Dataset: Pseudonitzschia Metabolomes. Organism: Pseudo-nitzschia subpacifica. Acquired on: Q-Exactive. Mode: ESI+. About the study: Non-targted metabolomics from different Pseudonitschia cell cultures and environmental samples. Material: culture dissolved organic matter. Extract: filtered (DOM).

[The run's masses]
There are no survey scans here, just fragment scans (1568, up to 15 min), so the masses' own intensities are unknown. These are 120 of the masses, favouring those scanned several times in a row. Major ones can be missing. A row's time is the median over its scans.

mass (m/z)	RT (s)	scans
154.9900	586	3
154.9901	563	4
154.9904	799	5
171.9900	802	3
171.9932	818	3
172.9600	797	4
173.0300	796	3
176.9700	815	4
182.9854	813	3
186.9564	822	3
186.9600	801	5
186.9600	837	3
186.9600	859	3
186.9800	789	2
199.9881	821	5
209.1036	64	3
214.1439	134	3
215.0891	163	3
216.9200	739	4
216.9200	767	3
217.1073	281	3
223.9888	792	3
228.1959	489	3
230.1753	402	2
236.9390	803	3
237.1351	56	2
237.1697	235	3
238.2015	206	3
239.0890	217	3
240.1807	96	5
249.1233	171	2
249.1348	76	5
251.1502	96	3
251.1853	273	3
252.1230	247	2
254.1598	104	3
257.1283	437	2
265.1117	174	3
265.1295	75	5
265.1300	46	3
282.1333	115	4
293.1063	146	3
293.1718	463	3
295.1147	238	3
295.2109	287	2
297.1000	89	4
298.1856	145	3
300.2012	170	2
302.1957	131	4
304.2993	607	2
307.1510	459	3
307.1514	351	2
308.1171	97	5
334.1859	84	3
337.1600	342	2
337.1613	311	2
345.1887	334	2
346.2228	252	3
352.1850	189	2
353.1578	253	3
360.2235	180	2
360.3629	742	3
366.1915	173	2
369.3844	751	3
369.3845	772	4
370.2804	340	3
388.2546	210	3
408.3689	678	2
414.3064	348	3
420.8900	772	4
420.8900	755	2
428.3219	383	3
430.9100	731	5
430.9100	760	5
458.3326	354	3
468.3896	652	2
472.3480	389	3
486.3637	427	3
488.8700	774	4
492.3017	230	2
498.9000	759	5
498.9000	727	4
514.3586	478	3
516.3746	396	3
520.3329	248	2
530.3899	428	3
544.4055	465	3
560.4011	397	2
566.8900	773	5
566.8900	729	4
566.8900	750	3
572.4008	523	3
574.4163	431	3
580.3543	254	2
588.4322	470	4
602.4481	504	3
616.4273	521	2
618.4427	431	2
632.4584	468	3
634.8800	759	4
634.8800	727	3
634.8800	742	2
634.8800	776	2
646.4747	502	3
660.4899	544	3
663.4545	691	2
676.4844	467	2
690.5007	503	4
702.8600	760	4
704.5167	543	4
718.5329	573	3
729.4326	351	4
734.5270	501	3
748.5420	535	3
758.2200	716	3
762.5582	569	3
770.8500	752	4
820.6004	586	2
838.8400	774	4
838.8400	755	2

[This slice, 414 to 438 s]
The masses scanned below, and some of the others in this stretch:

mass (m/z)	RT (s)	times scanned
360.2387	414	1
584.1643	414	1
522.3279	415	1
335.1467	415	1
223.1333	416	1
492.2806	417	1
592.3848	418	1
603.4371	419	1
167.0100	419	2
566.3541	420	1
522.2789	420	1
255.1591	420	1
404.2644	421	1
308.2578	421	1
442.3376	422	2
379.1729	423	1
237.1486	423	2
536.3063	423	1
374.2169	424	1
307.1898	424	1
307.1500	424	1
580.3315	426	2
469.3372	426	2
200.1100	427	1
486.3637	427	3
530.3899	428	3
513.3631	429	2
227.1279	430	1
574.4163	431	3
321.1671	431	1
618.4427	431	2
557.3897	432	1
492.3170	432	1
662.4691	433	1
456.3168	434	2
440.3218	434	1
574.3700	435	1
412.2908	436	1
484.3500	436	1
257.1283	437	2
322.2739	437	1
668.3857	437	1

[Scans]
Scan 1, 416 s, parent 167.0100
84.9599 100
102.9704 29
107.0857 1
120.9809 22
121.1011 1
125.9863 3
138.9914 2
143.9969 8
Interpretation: Reads as calcium adduct ion (CaC3H8N2O2Na+). Estimated probability 0.86.

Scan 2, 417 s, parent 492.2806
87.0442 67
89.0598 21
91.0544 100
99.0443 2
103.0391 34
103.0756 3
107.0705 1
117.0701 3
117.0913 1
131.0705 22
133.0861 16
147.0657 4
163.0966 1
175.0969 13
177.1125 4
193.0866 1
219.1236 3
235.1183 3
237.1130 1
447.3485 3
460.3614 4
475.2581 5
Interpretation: C23H42NO10+; most likely C23H38O10 as [M+NH4]+. No structure assigned. Estimated probability 0.95. Likely class: Benzene and substituted derivatives.
Ranked candidates for C23H38O10 [M+NH4]+: O=C(O)COCCOCCOCCOCCOCCOCCOCCOCc1ccccc1 (0.18); O=C(COCCOCCOCCOCCOCCOCCOCCO)OCc1ccccc1 (in silico) (0.15); something else (0.67)
Assigned peaks: m/z 87.0442 C4H7O2+; m/z 89.0598 C4H9O2+; m/z 91.0544 C7H7+; m/z 103.0391 C4H7O3+; m/z 131.0705 C6H11O3+; m/z 133.0861 C6H13O3+; m/z 175.0969 C8H15O4+; m/z 177.1125 C8H17O4+

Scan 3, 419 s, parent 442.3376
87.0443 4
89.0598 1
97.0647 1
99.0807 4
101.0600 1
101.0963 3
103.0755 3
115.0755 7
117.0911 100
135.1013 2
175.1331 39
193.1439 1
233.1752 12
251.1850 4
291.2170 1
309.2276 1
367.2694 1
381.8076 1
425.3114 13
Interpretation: [M+NH4]+ of C21H44O8, probably PPG (7), CC(O)COC(C)COC(C)COC(C)COC(C)COC(C)COC(C)CO. Estimated probability 0.76. Likely class: Organooxygen compounds.
Ranked candidates for C21H44O8 [M+NH4]+: PPG (7), CC(O)COC(C)COC(C)COC(C)COC(C)COC(C)COC(C)CO (0.76); CC(O)COCC(C)OCC(C)OCC(C)OCC(C)OCC(C)OCC(C)O (0.04); something else (0.20)
Assigned peaks: m/z 87.0443 C4H7O2+; m/z 99.0807 C6H11O+; m/z 115.0755 C6H11O2+; m/z 117.0911 C6H13O2+; m/z 175.1331 C9H19O3+; m/z 233.1752 C12H25O4+; m/z 251.1850 C12H27O5+; m/z 425.3114 C21H45O8+ loss of NH3

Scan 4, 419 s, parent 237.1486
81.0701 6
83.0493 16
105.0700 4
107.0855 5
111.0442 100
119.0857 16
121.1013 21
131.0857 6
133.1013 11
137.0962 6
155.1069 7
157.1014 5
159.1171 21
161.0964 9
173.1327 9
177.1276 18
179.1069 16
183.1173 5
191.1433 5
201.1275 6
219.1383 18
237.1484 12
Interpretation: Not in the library, but it fragments like 7-methylidene-10-oxo-4-propan-2-ylundec-5-enoic acid (C=C(C=CC(CCC(=O)O)C(C)C)CCC(C)=O) offset by -16.0313 = -CH4. So [M+H]+ of C14H20O3. The link is tentative.
Assigned peaks: m/z 81.0701 C6H9+; m/z 105.0700 C8H9+; m/z 107.0855 C8H11+; m/z 111.0442 C6H7O2+; m/z 119.0857 C9H11+; m/z 121.1013 C9H13+; m/z 131.0857 C10H11+; m/z 133.1013 C10H13+; m/z 137.0962 C9H13O+; m/z 157.1014 C12H13+; m/z 159.1171 C12H15+ loss of C2H6O3; m/z 161.0964 C11H13O+ loss of C3H8O2; m/z 173.1327 C13H17+ loss of CH2O2 + H2O; m/z 177.1276 C12H17O+ loss of C2H4O2; m/z 179.1069 C11H15O2+ loss of C3H6O; m/z 183.1173 C14H15+ loss of 3 H2O; m/z 201.1275 C14H17O+ loss of 2 H2O; m/z 219.1383 C14H19O2+ loss of H2O; m/z 237.1484 precursor

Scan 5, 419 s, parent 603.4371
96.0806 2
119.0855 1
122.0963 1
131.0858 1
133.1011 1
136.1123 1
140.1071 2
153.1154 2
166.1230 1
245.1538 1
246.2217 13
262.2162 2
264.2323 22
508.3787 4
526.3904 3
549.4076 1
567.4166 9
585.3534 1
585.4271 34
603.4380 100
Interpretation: Composition C35H59N2O6+; not identified further. Estimated probability 0.98.
Assigned peaks: m/z 96.0806 C6H10N+; m/z 140.1071 C8H14NO+; m/z 246.2217 C17H28N+; m/z 262.2162 C17H28NO+; m/z 264.2323 C17H30NO+; m/z 508.3787 C33H50NO3+; m/z 526.3904 C33H52NO4+ loss of C2H7NO2; m/z 567.4166 C35H55N2O4+ loss of 2 H2O; m/z 585.4271 C35H57N2O5+ loss of H2O; m/z 603.4380 precursor

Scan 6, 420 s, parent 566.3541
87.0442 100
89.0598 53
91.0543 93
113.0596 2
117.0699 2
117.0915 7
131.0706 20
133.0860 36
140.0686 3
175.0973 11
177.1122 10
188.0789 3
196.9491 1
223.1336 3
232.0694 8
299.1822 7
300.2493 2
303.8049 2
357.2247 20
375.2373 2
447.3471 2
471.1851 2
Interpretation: [M+NH4]+ of C27H48O11, probably OCCOCCOCCOCCOCCOCCOCCOCCOCCOCCOCc1ccccc1. Estimated probability 0.73.
Ranked candidates for C27H48O11 [M+NH4]+: OCCOCCOCCOCCOCCOCCOCCOCCOCCOCCOCc1ccccc1 (0.73); something else (0.27)
Assigned peaks: m/z 87.0442 C4H7O2+; m/z 89.0598 C4H9O2+; m/z 91.0543 C7H7+ benzyl/tropylium; m/z 117.0915 C6H13O2+; m/z 131.0706 C6H11O3+; m/z 133.0860 C6H13O3+; m/z 175.0973 C8H15O4+; m/z 177.1122 C8H17O4+

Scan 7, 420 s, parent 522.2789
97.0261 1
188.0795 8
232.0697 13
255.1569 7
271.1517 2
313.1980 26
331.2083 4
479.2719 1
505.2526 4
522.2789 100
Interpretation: Precursor loses NH3 to 505.2526. Ranked ion formulas (unconfirmed): C24H41N3NaO8+, score 0.84. Top candidate: [M+Na]+ of C24H41N3O8. Assuming C24H41N3NaO8+: fragments: 505.2526 C24H38N2NaO8+, 271.1517 C12H24NaO5+, 255.1569 C12H24NaO4+, 232.0697 C9H11N3NaO3+, 188.0795 C8H11N3NaO+. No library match.

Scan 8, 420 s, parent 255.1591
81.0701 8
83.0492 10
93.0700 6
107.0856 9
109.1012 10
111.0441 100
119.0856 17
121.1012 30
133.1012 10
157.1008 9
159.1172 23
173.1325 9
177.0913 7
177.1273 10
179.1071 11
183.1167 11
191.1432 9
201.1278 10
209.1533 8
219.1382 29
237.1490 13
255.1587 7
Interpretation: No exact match. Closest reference: 7-methylidene-10-oxo-4-propan-2-ylundec-5-enoic acid, C=C(C=CC(CCC(=O)O)C(C)C)CCC(C)=O ([M+H]+ 253.1798), shifted by +1.9793 (+O -CH2). Likely C14H22O4, observed as [M+H]+. The scaffold is a hypothesis.
Assigned peaks: m/z 81.0701 C6H9+; m/z 83.0492 C5H7O+; m/z 93.0700 C7H9+; m/z 107.0856 C8H11+; m/z 109.1012 C8H13+; m/z 111.0441 C6H7O2+; m/z 119.0856 C9H11+; m/z 121.1012 C9H13+; m/z 133.1012 C10H13+; m/z 157.1008 C12H13+; m/z 159.1172 C12H15+; m/z 173.1325 C13H17+; m/z 177.0913 C11H13O2+; m/z 177.1273 C12H17O+ loss of C2H6O3; m/z 179.1071 C11H15O2+ loss of C3H8O2; m/z 191.1432 C13H19O+ loss of CH2O2 + H2O; m/z 201.1278 C14H17O+ loss of 3 H2O; m/z 219.1382 C14H19O2+ loss of 2 H2O; m/z 237.1490 C14H21O3+ loss of H2O; m/z 255.1587 precursor

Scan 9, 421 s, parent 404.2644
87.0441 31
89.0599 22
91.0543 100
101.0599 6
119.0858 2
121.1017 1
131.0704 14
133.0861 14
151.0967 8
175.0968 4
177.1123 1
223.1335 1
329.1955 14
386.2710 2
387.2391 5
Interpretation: C20H38NO7+; most likely C20H34O7 as [M+NH4]+. No structure assigned. Estimated probability 0.98.
Assigned peaks: m/z 87.0441 C4H7O2+; m/z 89.0599 C4H9O2+; m/z 91.0543 C7H7+; m/z 101.0599 C5H9O2+; m/z 131.0704 C6H11O3+; m/z 133.0861 C6H13O3+; m/z 151.0967 C6H15O4+; m/z 175.0968 C8H15O4+; m/z 329.1955 C17H29O6+ loss of C3H9NO; m/z 387.2391 C20H35O7+ loss of NH3

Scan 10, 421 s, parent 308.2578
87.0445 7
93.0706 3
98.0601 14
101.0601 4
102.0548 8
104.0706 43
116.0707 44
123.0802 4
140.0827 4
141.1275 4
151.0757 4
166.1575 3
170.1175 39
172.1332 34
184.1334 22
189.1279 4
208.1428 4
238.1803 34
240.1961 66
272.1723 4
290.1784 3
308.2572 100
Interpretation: Composition C19H34NO2+; not identified further. Estimated probability 1.00.
Assigned peaks: m/z 87.0445 C4H7O2+; m/z 93.0706 C7H9+; m/z 98.0601 C5H8NO+; m/z 101.0601 C5H9O2+; m/z 102.0548 C4H8NO2+; m/z 104.0706 C4H10NO2+; m/z 116.0707 C5H10NO2+; m/z 123.0802 C8H11O+; m/z 141.1275 C9H17O+; m/z 151.0757 C9H11O2+; m/z 170.1175 C9H16NO2+; m/z 172.1332 C9H18NO2+; m/z 184.1334 C10H18NO2+; m/z 238.1803 C14H24NO2+ loss of C5H10; m/z 240.1961 C14H26NO2+ loss of C5H8; m/z 308.2572 precursor

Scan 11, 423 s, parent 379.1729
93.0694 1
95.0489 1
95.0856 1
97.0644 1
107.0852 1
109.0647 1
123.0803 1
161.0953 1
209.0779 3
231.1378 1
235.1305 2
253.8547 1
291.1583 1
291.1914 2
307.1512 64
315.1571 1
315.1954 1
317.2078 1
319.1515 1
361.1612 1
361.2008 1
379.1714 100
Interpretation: C18H28NaO7+; most likely C18H28O7 as [M+Na]+. No structure assigned. Estimated probability 0.84.
Assigned peaks: m/z 209.0779 C9H14NaO4+; m/z 307.1512 C15H24NaO5+ loss of C3H4O2; m/z 379.1714 precursor

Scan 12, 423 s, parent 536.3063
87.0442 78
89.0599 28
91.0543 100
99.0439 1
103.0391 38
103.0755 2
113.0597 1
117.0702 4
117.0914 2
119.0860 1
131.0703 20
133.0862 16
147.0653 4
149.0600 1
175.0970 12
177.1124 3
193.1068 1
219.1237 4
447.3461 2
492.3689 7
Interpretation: C25H46NO11+; most likely C25H42O11 as [M+NH4]+. No structure assigned. Estimated probability 0.89. Likely class: Benzene and substituted derivatives.
Ranked candidates for C25H42O11 [M+NH4]+: O=C(COCCOCCOCCOCCOCCOCCOCCOCCO)OCc1ccccc1 (in silico) (0.19); O=C(O)COCCOCCOCCOCCOCCOCCOCCOCCOCc1ccccc1 (0.04); something else (0.77)
Assigned peaks: m/z 87.0442 C4H7O2+; m/z 89.0599 C4H9O2+; m/z 91.0543 C7H7+; m/z 103.0391 C4H7O3+; m/z 117.0702 C9H9+; m/z 131.0703 C6H11O3+; m/z 133.0862 C6H13O3+; m/z 175.0970 C8H15O4+

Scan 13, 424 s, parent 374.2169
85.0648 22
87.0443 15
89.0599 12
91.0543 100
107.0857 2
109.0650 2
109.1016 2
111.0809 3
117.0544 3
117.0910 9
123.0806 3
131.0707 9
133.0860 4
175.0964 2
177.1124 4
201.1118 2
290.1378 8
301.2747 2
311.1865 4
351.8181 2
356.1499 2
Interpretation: Appears at about the same time as scan 11, and together they fit one molecule, C18H28O7, as [M+Na]+ there and [M+NH4]+ here. That would make the ion C18H32NO7+.
Ranked candidates for C18H28O7 [M+NH4]+: COC(=O)COCCOCCOCCOCCOCc1ccccc1 (0.08); O=C(CCOCCOCCOCCOCCO)OCc1ccccc1 (0.08); O=C(O)CCOCCOCCOCCOCCOCc1ccccc1 (0.08); something else (0.76)
Assigned peaks: m/z 85.0648 C5H9O+; m/z 87.0443 C4H7O2+; m/z 89.0599 C4H9O2+; m/z 91.0543 C7H7+; m/z 117.0910 C6H13O2+; m/z 131.0707 C6H11O3+

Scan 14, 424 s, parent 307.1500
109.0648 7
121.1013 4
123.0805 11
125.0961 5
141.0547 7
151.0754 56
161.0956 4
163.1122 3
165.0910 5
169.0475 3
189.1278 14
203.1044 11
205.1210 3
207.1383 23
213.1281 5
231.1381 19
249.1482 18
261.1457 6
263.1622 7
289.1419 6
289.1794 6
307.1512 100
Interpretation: Best ion formula, uncertain: C15H24NaO5+. Estimated probability 0.64.
Assigned peaks: m/z 109.0648 C7H9O+; m/z 121.1013 C9H13+; m/z 123.0805 C8H11O+; m/z 125.0961 C8H13O+; m/z 141.0547 C7H9O3+; m/z 151.0754 C9H11O2+; m/z 161.0956 C11H13O+; m/z 163.1122 C11H15O+; m/z 165.0910 C10H13O2+; m/z 169.0475 C6H10NaO4+; m/z 189.1278 C13H17O+; m/z 203.1044 C11H16NaO2+; m/z 205.1210 C11H18NaO2+; m/z 207.1383 C13H19O2+; m/z 213.1281 C15H17O+; m/z 231.1381 C15H19O2+; m/z 249.1482 C15H21O3+; m/z 261.1457 C14H22NaO3+ loss of CH2O2; m/z 263.1622 C14H24NaO3+ loss of CO2; m/z 289.1419 C15H22NaO4+ loss of H2O; m/z 307.1512 precursor

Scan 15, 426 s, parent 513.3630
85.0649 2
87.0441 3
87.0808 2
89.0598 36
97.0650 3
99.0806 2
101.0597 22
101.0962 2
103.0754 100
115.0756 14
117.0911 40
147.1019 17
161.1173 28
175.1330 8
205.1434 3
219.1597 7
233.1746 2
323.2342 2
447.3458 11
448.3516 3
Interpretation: C25H53O10+; most likely C25H52O10 as [M+H]+. No structure assigned. Estimated probability 0.95.
Assigned peaks: m/z 89.0598 C4H9O2+; m/z 101.0597 C5H9O2+; m/z 103.0754 C5H11O2+; m/z 115.0756 C6H11O2+; m/z 117.0911 C6H13O2+; m/z 147.1019 C7H15O3+; m/z 161.1173 C8H17O3+; m/z 175.1330 C9H19O3+; m/z 219.1597 C11H23O4+

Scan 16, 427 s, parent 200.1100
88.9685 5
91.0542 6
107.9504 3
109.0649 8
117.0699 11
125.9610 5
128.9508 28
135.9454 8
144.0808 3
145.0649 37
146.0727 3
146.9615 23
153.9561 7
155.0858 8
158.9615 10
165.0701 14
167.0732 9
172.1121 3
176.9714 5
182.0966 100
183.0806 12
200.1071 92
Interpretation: C13H14NO+; most likely C13H13NO as [M+H]+. No structure assigned. Estimated probability 0.74.
Assigned peaks: m/z 91.0542 C7H7+; m/z 109.0649 C7H9O+ loss of C6H5N; m/z 117.0699 C9H9+ loss of C4H5NO; m/z 145.0649 C10H9O+ loss of C3H5N; m/z 155.0858 C12H11+ loss of CH3NO; m/z 165.0701 C13H9+ loss of H2O + NH3; m/z 182.0966 C13H12N+ loss of H2O; m/z 183.0806 C13H11O+ loss of NH3; m/z 200.1071 precursor

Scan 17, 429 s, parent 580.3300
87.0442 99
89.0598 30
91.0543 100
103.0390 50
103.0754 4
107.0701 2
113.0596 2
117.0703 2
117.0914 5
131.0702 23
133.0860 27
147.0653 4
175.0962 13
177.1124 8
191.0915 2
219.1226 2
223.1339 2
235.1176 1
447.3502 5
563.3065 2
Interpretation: C27H50NO12+; most likely C27H46O12 as [M+NH4]+. No structure assigned. Estimated probability 0.98. Likely class: Benzene and substituted derivatives.
Ranked candidates for C27H46O12 [M+NH4]+: O=C(O)COCCOCCOCCOCCOCCOCCOCCOCCOCCOCc1ccccc1 (0.48); O=C(COCCOCCOCCOCCOCCOCCOCCOCCOCCO)OCc1ccccc1 (in silico) (0.05); something else (0.47)
Assigned peaks: m/z 87.0442 C4H7O2+; m/z 89.0598 C4H9O2+; m/z 91.0543 C7H7+; m/z 103.0390 C4H7O3+; m/z 103.0754 C5H11O2+; m/z 117.0914 C6H13O2+; m/z 131.0702 C6H11O3+; m/z 133.0860 C6H13O3+; m/z 147.0653 C6H11O4+; m/z 175.0962 C8H15O4+; m/z 177.1124 C8H17O4+

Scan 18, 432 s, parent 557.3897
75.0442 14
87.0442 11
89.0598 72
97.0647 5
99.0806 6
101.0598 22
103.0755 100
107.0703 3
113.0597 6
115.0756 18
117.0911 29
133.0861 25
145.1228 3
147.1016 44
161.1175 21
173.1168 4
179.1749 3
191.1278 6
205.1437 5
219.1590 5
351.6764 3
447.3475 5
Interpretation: C27H57O11+; most likely C27H56O11 as [M+H]+. No structure assigned. Estimated probability 0.93. Likely class: Organooxygen compounds.
Assigned peaks: m/z 75.0442 C3H7O2+; m/z 87.0442 C4H7O2+; m/z 89.0598 C4H9O2+; m/z 97.0647 C6H9O+; m/z 99.0806 C6H11O+; m/z 101.0598 C5H9O2+; m/z 103.0755 C5H11O2+; m/z 113.0597 C6H9O2+; m/z 115.0756 C6H11O2+; m/z 117.0911 C6H13O2+; m/z 133.0861 C6H13O3+; m/z 147.1016 C7H15O3+; m/z 161.1175 C8H17O3+; m/z 173.1168 C9H17O3+; m/z 191.1278 C9H19O4+; m/z 205.1437 C10H21O4+; m/z 219.1590 C11H23O4+

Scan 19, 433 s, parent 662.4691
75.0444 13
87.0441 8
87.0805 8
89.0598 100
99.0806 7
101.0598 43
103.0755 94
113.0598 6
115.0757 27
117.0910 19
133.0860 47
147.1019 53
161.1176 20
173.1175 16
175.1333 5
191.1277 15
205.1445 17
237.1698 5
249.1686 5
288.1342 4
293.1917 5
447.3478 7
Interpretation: C31H68NO13+; most likely C31H64O13 as [M+NH4]+. No structure assigned. Estimated probability 0.82. Likely class: Organooxygen compounds.
Assigned peaks: m/z 75.0444 C3H7O2+; m/z 87.0441 C4H7O2+; m/z 87.0805 C5H11O+; m/z 89.0598 C4H9O2+; m/z 99.0806 C6H11O+; m/z 101.0598 C5H9O2+; m/z 103.0755 C5H11O2+; m/z 113.0598 C6H9O2+; m/z 115.0757 C6H11O2+; m/z 117.0910 C6H13O2+; m/z 133.0860 C6H13O3+; m/z 147.1019 C7H15O3+; m/z 161.1176 C8H17O3+; m/z 173.1175 C9H17O3+; m/z 175.1333 C9H19O3+; m/z 191.1277 C9H19O4+; m/z 205.1445 C10H21O4+; m/z 237.1698 C11H25O5+

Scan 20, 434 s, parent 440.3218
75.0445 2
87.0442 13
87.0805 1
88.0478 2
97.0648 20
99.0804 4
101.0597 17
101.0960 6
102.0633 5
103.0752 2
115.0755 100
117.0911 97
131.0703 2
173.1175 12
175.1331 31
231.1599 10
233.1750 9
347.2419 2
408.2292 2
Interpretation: C21H46NO8+; most likely C21H42O8 as [M+NH4]+. No structure assigned. Estimated probability 0.97. Likely class: Organooxygen compounds.
Ranked candidates for C21H42O8 [M+NH4]+: CC(O)COC(C)COC(C)COC(C)COC(C)COC(C)COCC1CO1 (in silico) (0.13); something else (0.87)
Assigned peaks: m/z 87.0442 C4H7O2+; m/z 97.0648 C6H9O+; m/z 99.0804 C6H11O+; m/z 101.0597 C5H9O2+; m/z 101.0960 C6H13O+; m/z 115.0755 C6H11O2+; m/z 117.0911 C6H13O2+; m/z 173.1175 C9H17O3+; m/z 175.1331 C9H19O3+; m/z 231.1599 C12H23O4+; m/z 233.1750 C12H25O4+

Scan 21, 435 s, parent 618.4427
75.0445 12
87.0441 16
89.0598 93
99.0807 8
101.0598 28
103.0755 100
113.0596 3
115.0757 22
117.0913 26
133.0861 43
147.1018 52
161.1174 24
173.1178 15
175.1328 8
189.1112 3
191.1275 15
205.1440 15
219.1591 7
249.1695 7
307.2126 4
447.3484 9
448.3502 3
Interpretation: C29H64NO12+; most likely C29H60O12 as [M+NH4]+. No structure assigned. Estimated probability 0.81.
Assigned peaks: m/z 75.0445 C3H7O2+; m/z 87.0441 C4H7O2+; m/z 89.0598 C4H9O2+; m/z 99.0807 C6H11O+; m/z 101.0598 C5H9O2+; m/z 103.0755 C5H11O2+; m/z 115.0757 C6H11O2+; m/z 117.0913 C6H13O2+; m/z 133.0861 C6H13O3+; m/z 147.1018 C7H15O3+; m/z 161.1174 C8H17O3+; m/z 173.1178 C9H17O3+; m/z 175.1328 C9H19O3+; m/z 191.1275 C9H19O4+; m/z 205.1440 C10H21O4+; m/z 219.1591 C11H23O4+; m/z 249.1695 C12H25O5+

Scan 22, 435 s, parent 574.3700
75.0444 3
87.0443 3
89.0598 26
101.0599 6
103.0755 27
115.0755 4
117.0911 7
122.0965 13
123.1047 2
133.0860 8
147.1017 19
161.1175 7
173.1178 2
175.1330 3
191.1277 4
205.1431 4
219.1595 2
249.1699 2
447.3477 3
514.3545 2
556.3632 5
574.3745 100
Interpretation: Fragments with one fitting formula: 173.1178 C9H17O3+, 161.1175 C8H17O3+, 147.1017 C7H15O3+, 133.0860 C6H13O3+, 122.0965 C8H12N+, 117.0911 C6H13O2+, 115.0755 C6H11O2+, 103.0755 C5H11O2+, 101.0599 C5H9O2+, 89.0598 C4H9O2+, 87.0443 C4H7O2+, 75.0444 C3H7O2+. Commonly read as 133.0860 (polyethylene glycol unit), 89.0598 (polyethylene glycol unit), though other structures fit. Ranked ion formulas (unconfirmed): C28H52N3O9+, score 0.34; C26H57NO10P+, score 0.20. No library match.

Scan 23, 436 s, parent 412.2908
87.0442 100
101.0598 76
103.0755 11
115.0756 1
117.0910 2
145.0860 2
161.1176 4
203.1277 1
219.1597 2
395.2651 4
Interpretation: Ranked ion formulas (unconfirmed): C19H42NO8+, score 0.87. Top candidate: [M+NH4]+ of C19H38O8. Assuming C19H42NO8+: peaks explained: 395.2651 C19H39O8+, 161.1176 C8H17O3+, 103.0755 C5H11O2+, 101.0598 C5H9O2+, 87.0442 C4H7O2+. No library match.

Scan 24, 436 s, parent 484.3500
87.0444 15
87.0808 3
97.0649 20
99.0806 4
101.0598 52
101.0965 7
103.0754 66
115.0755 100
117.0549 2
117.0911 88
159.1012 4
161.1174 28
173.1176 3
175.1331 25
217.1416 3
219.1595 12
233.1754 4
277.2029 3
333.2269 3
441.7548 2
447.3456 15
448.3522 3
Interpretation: C23H50NO9+; most likely C23H46O9 as [M+NH4]+. No structure assigned. Estimated probability 0.75.
Assigned peaks: m/z 87.0444 C4H7O2+; m/z 97.0649 C6H9O+; m/z 101.0598 C5H9O2+; m/z 101.0965 C6H13O+; m/z 103.0754 C5H11O2+; m/z 115.0755 C6H11O2+; m/z 117.0911 C6H13O2+; m/z 161.1174 C8H17O3+; m/z 175.1331 C9H19O3+; m/z 219.1595 C11H23O4+; m/z 233.1754 C12H25O4+

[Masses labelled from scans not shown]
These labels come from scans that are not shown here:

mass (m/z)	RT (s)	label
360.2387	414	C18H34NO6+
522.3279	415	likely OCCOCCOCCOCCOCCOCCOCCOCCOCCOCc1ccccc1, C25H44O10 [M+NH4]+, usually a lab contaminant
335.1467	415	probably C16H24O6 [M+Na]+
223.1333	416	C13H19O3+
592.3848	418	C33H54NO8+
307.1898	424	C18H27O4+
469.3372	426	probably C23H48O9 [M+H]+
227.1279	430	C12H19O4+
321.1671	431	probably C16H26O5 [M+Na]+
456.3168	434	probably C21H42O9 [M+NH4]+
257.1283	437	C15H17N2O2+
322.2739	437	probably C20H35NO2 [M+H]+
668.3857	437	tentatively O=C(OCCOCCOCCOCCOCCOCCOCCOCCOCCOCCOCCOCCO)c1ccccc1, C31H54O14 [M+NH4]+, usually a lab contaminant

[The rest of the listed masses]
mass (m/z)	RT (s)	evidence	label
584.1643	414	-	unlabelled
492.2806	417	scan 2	probably C23H38O10 [M+NH4]+, in a PEG-type series, so probably a contaminant
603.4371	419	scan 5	C35H59N2O6+
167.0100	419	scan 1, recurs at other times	probably a calcium adduct ion (perhaps background, or a peak's tail)
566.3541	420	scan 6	likely OCCOCCOCCOCCOCCOCCOCCOCCOCCOCCOCc1ccccc1, C27H48O11 [M+NH4]+, usually a lab contaminant
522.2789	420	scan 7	unlabelled
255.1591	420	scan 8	probably C14H22O4 [M+H]+
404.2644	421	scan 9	probably C20H34O7 [M+NH4]+
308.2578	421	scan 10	C19H34NO2+
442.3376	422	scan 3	likely PPG (7), C21H44O8 [M+NH4]+, usually a lab contaminant
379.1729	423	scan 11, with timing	probably [M+Na]+ of the molecule that gives 374.2169 (C18H28O7)
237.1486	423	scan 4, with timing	probably [M+H-H2O]+ of the molecule that gives 255.1591 (C14H22O4)
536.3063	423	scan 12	probably C25H42O11 [M+NH4]+, in a PEG-type series, so probably a contaminant
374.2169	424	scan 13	probably C18H28O7 [M+NH4]+
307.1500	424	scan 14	tentatively C15H24NaO5+
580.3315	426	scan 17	probably C27H46O12 [M+NH4]+, in a PEG-type series, so probably a contaminant
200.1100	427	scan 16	probably C13H13NO [M+H]+
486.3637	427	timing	probably [M+NH4]+ of the molecule that gives 469.3372 (C23H48O9)
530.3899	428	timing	probably [M+NH4]+ of the molecule that gives 513.3631 (C25H52O10)
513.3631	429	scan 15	probably C25H52O10 [M+H]+
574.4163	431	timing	probably [M+NH4]+ of the molecule that gives 557.3897 (C27H56O11)
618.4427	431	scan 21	probably C29H60O12 [M+NH4]+, in a PEG-type series, so probably a contaminant
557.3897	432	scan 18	probably C27H56O11 [M+H]+
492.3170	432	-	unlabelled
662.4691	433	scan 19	probably C31H64O13 [M+NH4]+, in a PEG-type series, so probably a contaminant
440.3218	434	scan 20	probably C21H42O8 [M+NH4]+
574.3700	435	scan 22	unlabelled
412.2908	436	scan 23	unlabelled
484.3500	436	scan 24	probably C23H46O9 [M+NH4]+

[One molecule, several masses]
- At 420 s, 2 masses probably come from one molecule, C14H22O4: 255.1591 [M+H]+ and 237.1486 [M+H-H2O]+.
- At 424 s, 2 masses probably come from one molecule, C18H28O7: 374.2169 [M+NH4]+ and 379.1729 [M+Na]+.
- At 426 s, 2 masses probably come from one molecule, C23H48O9: 469.3372 [M+H]+ and 486.3637 [M+NH4]+.
- At 429 s, 2 masses probably come from one molecule, C25H52O10: 513.3631 [M+H]+ and 530.3899 [M+NH4]+.
- At 432 s, 2 masses probably come from one molecule, C27H56O11: 557.3897 [M+H]+ and 574.4163 [M+NH4]+.